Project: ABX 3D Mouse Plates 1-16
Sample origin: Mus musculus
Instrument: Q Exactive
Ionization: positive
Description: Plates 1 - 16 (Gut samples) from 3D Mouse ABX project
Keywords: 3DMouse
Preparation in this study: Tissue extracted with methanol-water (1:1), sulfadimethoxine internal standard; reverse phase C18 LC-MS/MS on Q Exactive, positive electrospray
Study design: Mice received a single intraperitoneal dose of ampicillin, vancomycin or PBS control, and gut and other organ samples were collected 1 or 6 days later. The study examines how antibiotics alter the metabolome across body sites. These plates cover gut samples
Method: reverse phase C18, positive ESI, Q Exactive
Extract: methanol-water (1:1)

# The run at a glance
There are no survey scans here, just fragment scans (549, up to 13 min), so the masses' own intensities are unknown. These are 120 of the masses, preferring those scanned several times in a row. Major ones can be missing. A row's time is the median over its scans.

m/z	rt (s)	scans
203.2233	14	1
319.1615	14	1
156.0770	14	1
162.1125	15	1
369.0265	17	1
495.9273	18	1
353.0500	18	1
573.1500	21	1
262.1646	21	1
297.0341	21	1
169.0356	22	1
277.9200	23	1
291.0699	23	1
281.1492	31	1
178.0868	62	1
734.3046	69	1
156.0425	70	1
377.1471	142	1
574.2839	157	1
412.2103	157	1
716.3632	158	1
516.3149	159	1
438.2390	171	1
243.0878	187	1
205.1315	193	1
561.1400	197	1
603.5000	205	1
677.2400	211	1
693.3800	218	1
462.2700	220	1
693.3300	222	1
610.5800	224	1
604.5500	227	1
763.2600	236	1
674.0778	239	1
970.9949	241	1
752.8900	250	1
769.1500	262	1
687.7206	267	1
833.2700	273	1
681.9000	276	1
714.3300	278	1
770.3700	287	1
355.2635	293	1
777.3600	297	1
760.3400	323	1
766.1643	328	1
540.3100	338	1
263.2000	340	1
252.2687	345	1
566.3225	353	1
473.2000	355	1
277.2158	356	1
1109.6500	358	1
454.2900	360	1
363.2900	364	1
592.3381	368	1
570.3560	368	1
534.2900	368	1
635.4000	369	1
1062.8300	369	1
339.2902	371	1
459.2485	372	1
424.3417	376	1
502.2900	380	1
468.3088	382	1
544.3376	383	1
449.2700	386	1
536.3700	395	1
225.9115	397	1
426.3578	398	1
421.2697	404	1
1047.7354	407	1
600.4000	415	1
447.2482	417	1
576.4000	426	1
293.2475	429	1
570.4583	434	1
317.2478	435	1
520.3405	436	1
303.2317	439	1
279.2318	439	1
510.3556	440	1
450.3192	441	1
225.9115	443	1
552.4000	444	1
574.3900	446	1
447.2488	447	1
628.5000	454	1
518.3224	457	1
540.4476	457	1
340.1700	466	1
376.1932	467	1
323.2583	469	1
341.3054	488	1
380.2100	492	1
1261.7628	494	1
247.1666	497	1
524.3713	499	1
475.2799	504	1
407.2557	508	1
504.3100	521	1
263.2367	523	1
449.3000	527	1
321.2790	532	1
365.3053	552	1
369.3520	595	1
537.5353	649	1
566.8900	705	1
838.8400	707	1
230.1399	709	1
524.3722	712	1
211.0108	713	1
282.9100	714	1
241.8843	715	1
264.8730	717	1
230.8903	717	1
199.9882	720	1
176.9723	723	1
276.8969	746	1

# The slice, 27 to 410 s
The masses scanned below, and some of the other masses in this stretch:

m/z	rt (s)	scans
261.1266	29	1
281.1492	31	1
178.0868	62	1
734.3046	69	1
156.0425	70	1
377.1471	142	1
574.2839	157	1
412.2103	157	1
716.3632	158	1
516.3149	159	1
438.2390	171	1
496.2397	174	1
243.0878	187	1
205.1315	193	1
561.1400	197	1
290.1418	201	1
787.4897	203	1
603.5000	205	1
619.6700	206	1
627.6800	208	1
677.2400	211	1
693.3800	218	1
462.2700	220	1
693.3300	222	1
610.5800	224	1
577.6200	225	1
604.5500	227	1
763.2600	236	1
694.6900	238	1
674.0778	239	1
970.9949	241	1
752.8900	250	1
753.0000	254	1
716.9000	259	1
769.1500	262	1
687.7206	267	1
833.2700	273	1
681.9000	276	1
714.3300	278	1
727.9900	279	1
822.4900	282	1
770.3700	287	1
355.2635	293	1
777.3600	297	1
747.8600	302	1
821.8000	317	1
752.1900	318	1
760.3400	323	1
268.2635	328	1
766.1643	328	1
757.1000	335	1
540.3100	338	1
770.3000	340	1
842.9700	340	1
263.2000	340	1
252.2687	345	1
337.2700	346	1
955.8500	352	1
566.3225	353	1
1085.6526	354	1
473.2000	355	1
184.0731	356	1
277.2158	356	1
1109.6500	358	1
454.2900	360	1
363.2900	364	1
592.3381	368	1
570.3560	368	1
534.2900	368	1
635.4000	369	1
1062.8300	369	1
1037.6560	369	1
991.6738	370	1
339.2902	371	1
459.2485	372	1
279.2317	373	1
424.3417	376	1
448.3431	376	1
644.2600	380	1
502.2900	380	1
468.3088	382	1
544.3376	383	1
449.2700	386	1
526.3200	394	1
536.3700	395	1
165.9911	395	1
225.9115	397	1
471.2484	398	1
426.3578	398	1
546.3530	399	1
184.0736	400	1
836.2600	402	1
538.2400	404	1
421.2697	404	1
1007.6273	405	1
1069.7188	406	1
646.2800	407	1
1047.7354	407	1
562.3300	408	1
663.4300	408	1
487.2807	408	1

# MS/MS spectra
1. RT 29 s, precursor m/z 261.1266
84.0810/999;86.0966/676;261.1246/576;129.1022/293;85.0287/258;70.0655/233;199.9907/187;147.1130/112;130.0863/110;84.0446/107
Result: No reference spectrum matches. Formula candidates: C11H21N2O3S+, score 0.72. The first would be C11H20N2O3S as [M+H]+. Assuming C11H21N2O3S+: peaks explained: 147.1130 C6H15N2O2+, 130.0863 C6H12NO2+, 129.1022 C6H13N2O+, 86.0966 C5H12N+, 85.0287 C4H5O2+, 84.0810 C5H10N+, 84.0446 C4H6NO+, 70.0655 C4H8N+.

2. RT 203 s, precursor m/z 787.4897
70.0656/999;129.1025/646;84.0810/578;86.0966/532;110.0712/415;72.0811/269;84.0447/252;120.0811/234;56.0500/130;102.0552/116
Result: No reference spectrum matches. No confident formula. Low-mass fragments fit 129.1025 C6H13N2O+, 120.0811 C8H10N+, 110.0712 C5H8N3+, 102.0552 C4H8NO2+, 86.0966 C5H12N+, 84.0810 C5H10N+, 84.0447 C4H6NO+, 72.0811 C4H10N+, 70.0656 C4H8N+, 56.0500 C3H6N+.

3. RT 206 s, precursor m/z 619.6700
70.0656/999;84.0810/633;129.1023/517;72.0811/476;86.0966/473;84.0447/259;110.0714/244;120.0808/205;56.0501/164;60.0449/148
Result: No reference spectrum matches. No confident formula. Low-mass fragments fit 129.1023 C6H13N2O+, 120.0808 C8H10N+, 110.0714 C5H8N3+, 86.0966 C5H12N+, 84.0810 C5H10N+, 84.0447 C4H6NO+, 72.0811 C4H10N+, 70.0656 C4H8N+, 60.0449 C2H6NO+, 56.0501 C3H6N+.

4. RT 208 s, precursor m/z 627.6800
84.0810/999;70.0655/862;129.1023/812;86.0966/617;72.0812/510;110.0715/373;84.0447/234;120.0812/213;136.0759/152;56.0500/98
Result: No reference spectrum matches. No confident formula. Low-mass fragments fit 136.0759 C8H10NO+, 129.1023 C6H13N2O+, 120.0812 C8H10N+, 110.0715 C5H8N3+, 86.0966 C5H12N+, 84.0810 C5H10N+, 84.0447 C4H6NO+, 72.0812 C4H10N+, 70.0655 C4H8N+, 56.0500 C3H6N+.

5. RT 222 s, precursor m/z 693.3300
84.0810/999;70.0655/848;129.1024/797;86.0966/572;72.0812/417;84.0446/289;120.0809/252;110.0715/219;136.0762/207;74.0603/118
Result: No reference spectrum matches. No confident formula. Low-mass fragments fit 136.0762 C8H10NO+, 129.1024 C6H13N2O+, 120.0809 C8H10N+, 110.0715 C5H8N3+, 86.0966 C5H12N+, 84.0810 C5H10N+, 84.0446 C4H6NO+, 74.0603 C3H8NO+, 72.0812 C4H10N+, 70.0655 C4H8N+.

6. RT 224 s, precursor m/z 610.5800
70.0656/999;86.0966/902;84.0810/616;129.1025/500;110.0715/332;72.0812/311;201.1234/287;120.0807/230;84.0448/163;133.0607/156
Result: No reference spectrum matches. No confident formula. Low-mass fragments fit 129.1025 C6H13N2O+, 120.0807 C8H10N+, 110.0715 C5H8N3+, 86.0966 C5H12N+, 84.0810 C5H10N+, 84.0448 C4H6NO+, 72.0812 C4H10N+, 70.0656 C4H8N+.

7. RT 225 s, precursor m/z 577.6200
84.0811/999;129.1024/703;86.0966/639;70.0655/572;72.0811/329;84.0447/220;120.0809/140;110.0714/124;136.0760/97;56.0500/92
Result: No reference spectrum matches. No confident formula. Low-mass fragments fit 136.0760 C8H10NO+, 129.1024 C6H13N2O+, 120.0809 C8H10N+, 110.0714 C5H8N3+, 86.0966 C5H12N+, 84.0811 C5H10N+, 84.0447 C4H6NO+, 72.0811 C4H10N+, 70.0655 C4H8N+, 56.0500 C3H6N+.

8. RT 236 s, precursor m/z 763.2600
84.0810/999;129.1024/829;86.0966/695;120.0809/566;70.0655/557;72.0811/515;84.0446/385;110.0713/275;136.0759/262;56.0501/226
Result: Tentative composition C33H43N6O13S+.
Annotated peaks: 136.0759 C8H10NO+; 129.1024 C6H13N2O+; 120.0809 C8H10N+; 110.0713 C5H8N3+; 86.0966 C5H12N+; 84.0810 C5H10N+; 84.0446 C4H6NO+; 72.0811 C4H10N+; 70.0655 C4H8N+; 56.0501 C3H6N+

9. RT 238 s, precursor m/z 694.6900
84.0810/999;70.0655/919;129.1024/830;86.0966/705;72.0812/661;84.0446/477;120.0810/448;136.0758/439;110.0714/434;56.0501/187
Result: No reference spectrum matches. No confident formula. Low-mass fragments fit 136.0758 C8H10NO+, 129.1024 C6H13N2O+, 120.0810 C8H10N+, 110.0714 C5H8N3+, 86.0966 C5H12N+, 84.0810 C5H10N+, 84.0446 C4H6NO+, 72.0812 C4H10N+, 70.0655 C4H8N+, 56.0501 C3H6N+.

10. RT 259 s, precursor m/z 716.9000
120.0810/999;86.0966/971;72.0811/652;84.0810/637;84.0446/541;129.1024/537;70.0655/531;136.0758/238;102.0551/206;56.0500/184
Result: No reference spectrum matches. No confident formula. Low-mass fragments fit 136.0758 C8H10NO+, 129.1024 C6H13N2O+, 120.0810 C8H10N+, 102.0551 C4H8NO2+, 86.0966 C5H12N+, 84.0810 C5H10N+, 84.0446 C4H6NO+, 72.0811 C4H10N+, 70.0655 C4H8N+, 56.0500 C3H6N+.

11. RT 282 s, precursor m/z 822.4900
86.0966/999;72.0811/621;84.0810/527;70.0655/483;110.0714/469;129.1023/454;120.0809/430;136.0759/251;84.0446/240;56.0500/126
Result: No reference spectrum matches. No confident formula. Low-mass fragments fit 136.0759 C8H10NO+, 129.1023 C6H13N2O+, 120.0809 C8H10N+, 110.0714 C5H8N3+, 86.0966 C5H12N+, 84.0810 C5H10N+, 84.0446 C4H6NO+, 72.0811 C4H10N+, 70.0655 C4H8N+, 56.0500 C3H6N+.

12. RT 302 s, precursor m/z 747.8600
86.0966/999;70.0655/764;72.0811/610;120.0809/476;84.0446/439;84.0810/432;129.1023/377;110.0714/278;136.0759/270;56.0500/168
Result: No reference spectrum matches. No confident formula. Low-mass fragments fit 136.0759 C8H10NO+, 129.1023 C6H13N2O+, 120.0809 C8H10N+, 110.0714 C5H8N3+, 86.0966 C5H12N+, 84.0810 C5H10N+, 84.0446 C4H6NO+, 72.0811 C4H10N+, 70.0655 C4H8N+, 56.0500 C3H6N+.

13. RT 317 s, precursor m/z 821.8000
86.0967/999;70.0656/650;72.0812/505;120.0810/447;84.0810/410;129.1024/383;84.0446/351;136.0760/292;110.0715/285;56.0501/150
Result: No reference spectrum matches. No confident formula. Low-mass fragments fit 136.0760 C8H10NO+, 129.1024 C6H13N2O+, 120.0810 C8H10N+, 110.0715 C5H8N3+, 86.0967 C5H12N+, 84.0810 C5H10N+, 84.0446 C4H6NO+, 72.0812 C4H10N+, 70.0656 C4H8N+, 56.0501 C3H6N+.

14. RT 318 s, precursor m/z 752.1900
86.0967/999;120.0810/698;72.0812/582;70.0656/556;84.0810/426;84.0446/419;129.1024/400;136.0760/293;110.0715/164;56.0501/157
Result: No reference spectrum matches. No confident formula. Low-mass fragments fit 136.0760 C8H10NO+, 129.1024 C6H13N2O+, 120.0810 C8H10N+, 110.0715 C5H8N3+, 86.0967 C5H12N+, 84.0810 C5H10N+, 84.0446 C4H6NO+, 72.0812 C4H10N+, 70.0656 C4H8N+, 56.0501 C3H6N+.

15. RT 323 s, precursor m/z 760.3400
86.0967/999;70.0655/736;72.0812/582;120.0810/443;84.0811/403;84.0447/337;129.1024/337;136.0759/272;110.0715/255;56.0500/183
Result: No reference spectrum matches. No confident formula. Low-mass fragments fit 136.0759 C8H10NO+, 129.1024 C6H13N2O+, 120.0810 C8H10N+, 110.0715 C5H8N3+, 86.0967 C5H12N+, 84.0811 C5H10N+, 84.0447 C4H6NO+, 72.0812 C4H10N+, 70.0655 C4H8N+, 56.0500 C3H6N+.

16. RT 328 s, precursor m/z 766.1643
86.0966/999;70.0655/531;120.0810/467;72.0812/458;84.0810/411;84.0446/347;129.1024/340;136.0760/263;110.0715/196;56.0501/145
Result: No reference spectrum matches. No confident formula. Low-mass fragments fit 136.0760 C8H10NO+, 129.1024 C6H13N2O+, 120.0810 C8H10N+, 110.0715 C5H8N3+, 86.0966 C5H12N+, 84.0810 C5H10N+, 84.0446 C4H6NO+, 72.0812 C4H10N+, 70.0655 C4H8N+, 56.0501 C3H6N+.

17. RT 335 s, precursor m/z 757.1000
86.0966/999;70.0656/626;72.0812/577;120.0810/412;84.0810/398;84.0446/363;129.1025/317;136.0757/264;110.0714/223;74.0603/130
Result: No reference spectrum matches. No confident formula. Low-mass fragments fit 136.0757 C8H10NO+, 129.1025 C6H13N2O+, 120.0810 C8H10N+, 110.0714 C5H8N3+, 86.0966 C5H12N+, 84.0810 C5H10N+, 84.0446 C4H6NO+, 74.0603 C3H8NO+, 72.0812 C4H10N+, 70.0656 C4H8N+.

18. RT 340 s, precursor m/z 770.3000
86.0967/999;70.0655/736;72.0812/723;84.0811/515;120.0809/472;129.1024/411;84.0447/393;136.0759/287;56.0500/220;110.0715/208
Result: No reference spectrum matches. No confident formula. Low-mass fragments fit 136.0759 C8H10NO+, 129.1024 C6H13N2O+, 120.0809 C8H10N+, 110.0715 C5H8N3+, 86.0967 C5H12N+, 84.0811 C5H10N+, 84.0447 C4H6NO+, 72.0812 C4H10N+, 70.0655 C4H8N+, 56.0500 C3H6N+.

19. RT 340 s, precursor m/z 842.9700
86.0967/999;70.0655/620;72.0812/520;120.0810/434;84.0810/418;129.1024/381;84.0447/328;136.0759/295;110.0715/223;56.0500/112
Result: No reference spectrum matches. No confident formula. Low-mass fragments fit 136.0759 C8H10NO+, 129.1024 C6H13N2O+, 120.0810 C8H10N+, 110.0715 C5H8N3+, 86.0967 C5H12N+, 84.0810 C5H10N+, 84.0447 C4H6NO+, 72.0812 C4H10N+, 70.0655 C4H8N+, 56.0500 C3H6N+.

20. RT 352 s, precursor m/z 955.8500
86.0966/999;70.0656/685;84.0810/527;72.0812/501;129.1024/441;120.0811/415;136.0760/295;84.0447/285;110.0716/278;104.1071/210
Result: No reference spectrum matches. No confident formula. Low-mass fragments fit 136.0760 C8H10NO+, 129.1024 C6H13N2O+, 120.0811 C8H10N+, 110.0716 C5H8N3+, 104.1071 C5H14NO+, 86.0966 C5H12N+, 84.0810 C5H10N+, 84.0447 C4H6NO+, 72.0812 C4H10N+, 70.0656 C4H8N+.

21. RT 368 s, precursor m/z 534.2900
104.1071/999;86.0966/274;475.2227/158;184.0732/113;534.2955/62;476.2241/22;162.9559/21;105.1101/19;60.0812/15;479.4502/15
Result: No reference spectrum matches. Formula candidates: C25H44NO11+, score 0.13. Low-mass fragments fit 104.1071 C5H14NO+, 86.0966 C5H12N+.

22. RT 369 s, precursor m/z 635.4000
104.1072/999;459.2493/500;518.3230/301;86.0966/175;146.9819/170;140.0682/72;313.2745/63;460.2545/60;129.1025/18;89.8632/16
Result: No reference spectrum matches. No confident formula. Low-mass fragments fit 104.1072 C5H14NO+, 86.0966 C5H12N+.

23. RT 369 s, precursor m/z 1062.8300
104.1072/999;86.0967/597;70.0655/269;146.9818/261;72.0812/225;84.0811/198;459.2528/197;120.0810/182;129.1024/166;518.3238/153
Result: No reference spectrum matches. No confident formula. Low-mass fragments fit 129.1024 C6H13N2O+, 120.0810 C8H10N+, 104.1072 C5H14NO+, 86.0967 C5H12N+, 84.0811 C5H10N+, 72.0812 C4H10N+, 70.0655 C4H8N+.

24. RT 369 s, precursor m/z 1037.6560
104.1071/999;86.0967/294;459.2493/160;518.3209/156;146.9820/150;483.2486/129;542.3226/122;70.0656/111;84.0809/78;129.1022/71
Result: A weak lead: LPC 17:1 or its isomer PC O-17:1, C25H50NO7P, [2M+Na]+. This ion alone may not settle the call.
Annotated peaks: 146.9820 C2H5NaO4P+; 129.1022 C6H13N2O+; 104.1071 C5H14NO+; 86.0967 C5H12N+; 84.0809 C5H10N+; 70.0656 C4H8N+

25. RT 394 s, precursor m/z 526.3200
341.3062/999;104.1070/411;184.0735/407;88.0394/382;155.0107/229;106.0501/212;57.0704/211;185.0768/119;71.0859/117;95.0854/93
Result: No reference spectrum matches. No confident formula. Low-mass fragments fit 106.0501 C3H8NO3+, 104.1070 C5H14NO+, 95.0854 C7H11+, 88.0394 C3H6NO2+, 71.0859 C5H11+, 57.0704 C4H9+.

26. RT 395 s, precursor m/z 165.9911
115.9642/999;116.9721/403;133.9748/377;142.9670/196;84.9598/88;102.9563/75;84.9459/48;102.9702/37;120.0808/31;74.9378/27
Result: Reads as inorganic or metal-containing ion.

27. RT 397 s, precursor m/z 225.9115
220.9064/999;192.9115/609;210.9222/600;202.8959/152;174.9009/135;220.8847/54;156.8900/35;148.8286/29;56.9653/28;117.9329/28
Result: Reads as inorganic or metal-containing ion.

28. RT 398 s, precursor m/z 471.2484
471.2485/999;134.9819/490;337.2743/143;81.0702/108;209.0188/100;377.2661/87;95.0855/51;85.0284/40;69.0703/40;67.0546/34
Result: Tentatively CCCCCC=CCC=CCCCCCCCC(=O)OCC(O)COP(=O)(O)OC or a related isomer (C22H41O7P, [M+Na]+). Likely class: Glycerophospholipids.
Annotated peaks: 471.2485 precursor; 377.2661 C21H38NaO4+ (CH3O3P lost); 337.2743 C21H37O3+; 209.0188 C4H11NaO6P+; 134.9819 CH5NaO4P+; 95.0855 C7H11+; 85.0284 C4H5O2+; 81.0702 C6H9+; 69.0703 C5H9+; 67.0546 C5H7+

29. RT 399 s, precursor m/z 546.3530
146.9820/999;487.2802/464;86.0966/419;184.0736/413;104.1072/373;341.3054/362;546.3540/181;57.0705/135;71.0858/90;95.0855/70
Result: Likely formula C26H54NO7P ([M+Na]+, ion C26H54NNaO7P+). Likely class: Glycerophospholipids.
Annotated peaks: 546.3540 precursor; 487.2802 C23H45NaO7P+ (C3H9N lost); 341.3054 C21H41O3+; 146.9820 C2H5NaO4P+; 104.1072 C5H14NO+; 95.0855 C7H11+; 86.0966 C5H12N+; 71.0858 C5H11+; 57.0705 C4H9+

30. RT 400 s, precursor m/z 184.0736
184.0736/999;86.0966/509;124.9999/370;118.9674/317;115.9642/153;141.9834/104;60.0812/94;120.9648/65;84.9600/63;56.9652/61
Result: Best structure, with high confidence: Phosphocholine, C[N+](C)(C)CCOP(=O)([O-])O (C5H15NO4P, [M]+). This scan alone may not settle the call.
Candidates for C5H14NO4P [M]+, with the chance of each: Phosphocholine, C[N+](C)(C)CCOP(=O)([O-])O: 90%; none of these: 10%
Annotated peaks: 184.0736 precursor; 124.9999 C2H6O4P+ (C3H9N lost); 86.0966 C5H12N+ (H3PO4 lost); 60.0812 C3H10N+ protonated trimethylamine

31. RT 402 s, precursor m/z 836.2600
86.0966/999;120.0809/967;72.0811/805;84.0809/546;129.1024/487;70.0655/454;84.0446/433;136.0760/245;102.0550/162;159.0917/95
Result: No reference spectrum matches. No confident formula. Low-mass fragments fit 159.0917 C10H11N2+, 136.0760 C8H10NO+, 129.1024 C6H13N2O+, 120.0809 C8H10N+, 102.0550 C4H8NO2+, 86.0966 C5H12N+, 84.0809 C5H10N+, 84.0446 C4H6NO+, 72.0811 C4H10N+, 70.0655 C4H8N+.

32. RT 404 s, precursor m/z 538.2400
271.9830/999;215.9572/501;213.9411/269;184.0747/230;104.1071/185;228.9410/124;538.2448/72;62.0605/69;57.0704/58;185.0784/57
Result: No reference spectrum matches. No confident formula. Low-mass fragments fit 104.1071 C5H14NO+, 62.0605 C2H8NO+, 57.0704 C4H9+.

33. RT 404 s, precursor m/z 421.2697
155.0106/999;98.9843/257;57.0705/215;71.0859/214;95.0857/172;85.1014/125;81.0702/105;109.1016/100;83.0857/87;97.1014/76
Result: Tentative composition C21H42O6P+. Likely class: Glycerophospholipids.
Candidates for C21H41O6P [M+H]+, with the chance of each: CPA(18:0/0:0), CCCCCCCCCCCCCCCCCC(=O)OCC1COP(=O)(O)O1: 41%; none of these: 59%
Annotated peaks: 155.0106 C3H8O5P+; 109.1016 C8H13+; 98.9843 H4O4P+; 97.1014 C7H13+; 95.0857 C7H11+; 85.1014 C6H13+; 83.0857 C6H11+; 81.0702 C6H9+; 71.0859 C5H11+; 57.0705 C4H9+

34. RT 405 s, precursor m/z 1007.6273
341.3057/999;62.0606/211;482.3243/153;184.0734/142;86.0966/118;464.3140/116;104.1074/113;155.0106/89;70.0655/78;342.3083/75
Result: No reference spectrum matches. No confident formula. Low-mass fragments fit 104.1074 C5H14NO+, 86.0966 C5H12N+, 70.0655 C4H8N+, 62.0606 C2H8NO+.

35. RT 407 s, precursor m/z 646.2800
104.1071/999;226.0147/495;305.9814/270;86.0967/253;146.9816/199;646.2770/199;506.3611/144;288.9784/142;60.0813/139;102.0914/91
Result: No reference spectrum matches. No confident formula. Low-mass fragments fit 104.1071 C5H14NO+, 102.0914 C5H12NO+, 86.0967 C5H12N+, 60.0813 C3H10N+.

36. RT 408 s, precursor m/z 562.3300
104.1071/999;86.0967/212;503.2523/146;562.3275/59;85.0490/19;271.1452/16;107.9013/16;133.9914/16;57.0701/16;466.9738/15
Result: A weak lead: LPC 18:0, C26H54NO7P, [M+K]+.
Annotated peaks: 562.3275 precursor; 503.2523 C23H45KO7P+ (C3H9N lost); 104.1071 C5H14NO+; 86.0967 C5H12N+

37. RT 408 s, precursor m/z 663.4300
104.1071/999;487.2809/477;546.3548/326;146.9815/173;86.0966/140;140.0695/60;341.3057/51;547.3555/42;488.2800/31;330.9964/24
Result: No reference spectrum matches. No confident formula. Low-mass fragments fit 104.1071 C5H14NO+, 86.0966 C5H12N+.

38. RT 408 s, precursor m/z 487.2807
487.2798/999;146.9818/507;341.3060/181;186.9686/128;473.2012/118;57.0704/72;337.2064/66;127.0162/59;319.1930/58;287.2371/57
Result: Tentative composition C23H45NaO7P+.
Candidates for C23H45O7P [M+Na]+, with the chance of each: CCCCCCCCCCCCCCCCCC(=O)OCC(O)COP1(=O)OCCO1 (in silico): 14%; none of these: 86%
Annotated peaks: 487.2798 precursor; 341.3060 C21H41O3+; 287.2371 C20H31O+; 146.9818 C2H5NaO4P+; 57.0704 C4H9+

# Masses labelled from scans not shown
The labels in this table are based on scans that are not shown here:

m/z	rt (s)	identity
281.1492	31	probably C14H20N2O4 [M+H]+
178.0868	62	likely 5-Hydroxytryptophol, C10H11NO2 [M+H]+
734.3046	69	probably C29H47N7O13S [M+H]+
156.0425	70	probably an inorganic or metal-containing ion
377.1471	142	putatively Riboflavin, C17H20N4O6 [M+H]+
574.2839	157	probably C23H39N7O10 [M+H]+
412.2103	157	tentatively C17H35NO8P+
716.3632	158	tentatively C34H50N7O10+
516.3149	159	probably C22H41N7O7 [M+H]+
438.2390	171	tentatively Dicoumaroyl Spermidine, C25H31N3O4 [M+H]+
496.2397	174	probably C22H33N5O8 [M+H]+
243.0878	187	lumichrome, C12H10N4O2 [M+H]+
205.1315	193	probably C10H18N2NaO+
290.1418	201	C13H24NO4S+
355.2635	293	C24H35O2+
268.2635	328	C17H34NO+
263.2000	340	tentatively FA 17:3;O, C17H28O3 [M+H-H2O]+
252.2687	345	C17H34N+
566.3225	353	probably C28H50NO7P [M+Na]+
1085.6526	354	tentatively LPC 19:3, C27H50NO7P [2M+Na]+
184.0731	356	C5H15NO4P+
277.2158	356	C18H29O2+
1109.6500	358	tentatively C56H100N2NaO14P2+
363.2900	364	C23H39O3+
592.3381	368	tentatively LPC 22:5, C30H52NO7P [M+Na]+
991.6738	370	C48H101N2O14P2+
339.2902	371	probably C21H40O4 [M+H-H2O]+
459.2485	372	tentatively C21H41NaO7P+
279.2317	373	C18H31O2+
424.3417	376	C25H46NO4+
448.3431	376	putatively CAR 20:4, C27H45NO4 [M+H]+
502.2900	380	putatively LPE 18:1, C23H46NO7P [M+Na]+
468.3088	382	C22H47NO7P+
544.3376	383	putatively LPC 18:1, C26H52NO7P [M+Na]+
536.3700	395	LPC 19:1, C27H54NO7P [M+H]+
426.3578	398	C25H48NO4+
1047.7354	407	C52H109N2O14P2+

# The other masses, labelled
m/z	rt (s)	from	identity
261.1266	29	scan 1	unassigned
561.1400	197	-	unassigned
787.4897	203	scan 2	unassigned
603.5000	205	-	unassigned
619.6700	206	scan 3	unassigned
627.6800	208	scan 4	unassigned
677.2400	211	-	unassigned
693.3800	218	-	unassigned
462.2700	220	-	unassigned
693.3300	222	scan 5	unassigned
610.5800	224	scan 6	unassigned
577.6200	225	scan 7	unassigned
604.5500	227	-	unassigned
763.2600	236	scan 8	tentatively C33H43N6O13S+
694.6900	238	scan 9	unassigned
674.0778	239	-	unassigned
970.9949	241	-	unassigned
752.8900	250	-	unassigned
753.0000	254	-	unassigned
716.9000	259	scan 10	unassigned
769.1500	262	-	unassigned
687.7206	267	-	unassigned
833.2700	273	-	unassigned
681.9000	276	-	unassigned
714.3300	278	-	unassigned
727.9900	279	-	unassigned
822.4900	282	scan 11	unassigned
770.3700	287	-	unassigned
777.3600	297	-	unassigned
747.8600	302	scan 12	unassigned
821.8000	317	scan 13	unassigned
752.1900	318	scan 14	unassigned
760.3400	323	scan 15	unassigned
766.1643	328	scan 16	unassigned
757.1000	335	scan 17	unassigned
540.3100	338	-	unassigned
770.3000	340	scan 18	unassigned
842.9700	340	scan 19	unassigned
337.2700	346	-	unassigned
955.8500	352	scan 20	unassigned
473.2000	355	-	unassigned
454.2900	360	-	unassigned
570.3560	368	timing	probably [M+H]+ of the molecule that gives 592.3381 (tentatively LPC 22:5)
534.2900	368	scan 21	unassigned
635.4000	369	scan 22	unassigned
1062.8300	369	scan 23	unassigned
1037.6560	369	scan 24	tentatively LPC 17:1 or its isomer PC O-17:1, C25H50NO7P [2M+Na]+
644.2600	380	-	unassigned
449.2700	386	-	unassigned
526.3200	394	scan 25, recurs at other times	unassigned (perhaps background, or a peak's tail)
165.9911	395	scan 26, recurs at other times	probably an inorganic or metal-containing ion (perhaps background, or a peak's tail)
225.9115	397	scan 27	probably an inorganic or metal-containing ion
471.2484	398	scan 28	tentatively CCCCCC=CCC=CCCCCCCCC(=O)OCC(O)COP(=O)(O)OC or an isomer, C22H41O7P [M+Na]+
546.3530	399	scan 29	probably C26H54NO7P [M+Na]+
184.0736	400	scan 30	likely Phosphocholine, C5H15NO4P [M]+
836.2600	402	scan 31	unassigned
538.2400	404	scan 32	unassigned
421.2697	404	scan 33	tentatively C21H42O6P+
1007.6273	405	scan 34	unassigned
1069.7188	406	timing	probably [2M+Na]+ of the molecule that gives 562.3300 (tentatively LPC 18:0)
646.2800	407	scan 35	unassigned
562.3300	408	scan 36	tentatively LPC 18:0, C26H54NO7P [M+K]+
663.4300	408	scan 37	unassigned
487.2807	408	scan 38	tentatively C23H45NaO7P+

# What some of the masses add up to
- At 368 s, 2 masses probably come from one molecule, tentatively LPC 22:5 (C30H52NO7P): 592.3381 [M+Na]+ and 570.3560 [M+H]+.
- At 408 s, 2 masses probably come from one molecule, tentatively LPC 18:0 (C26H54NO7P): 562.3300 [M+K]+ and 1069.7188 [2M+Na]+.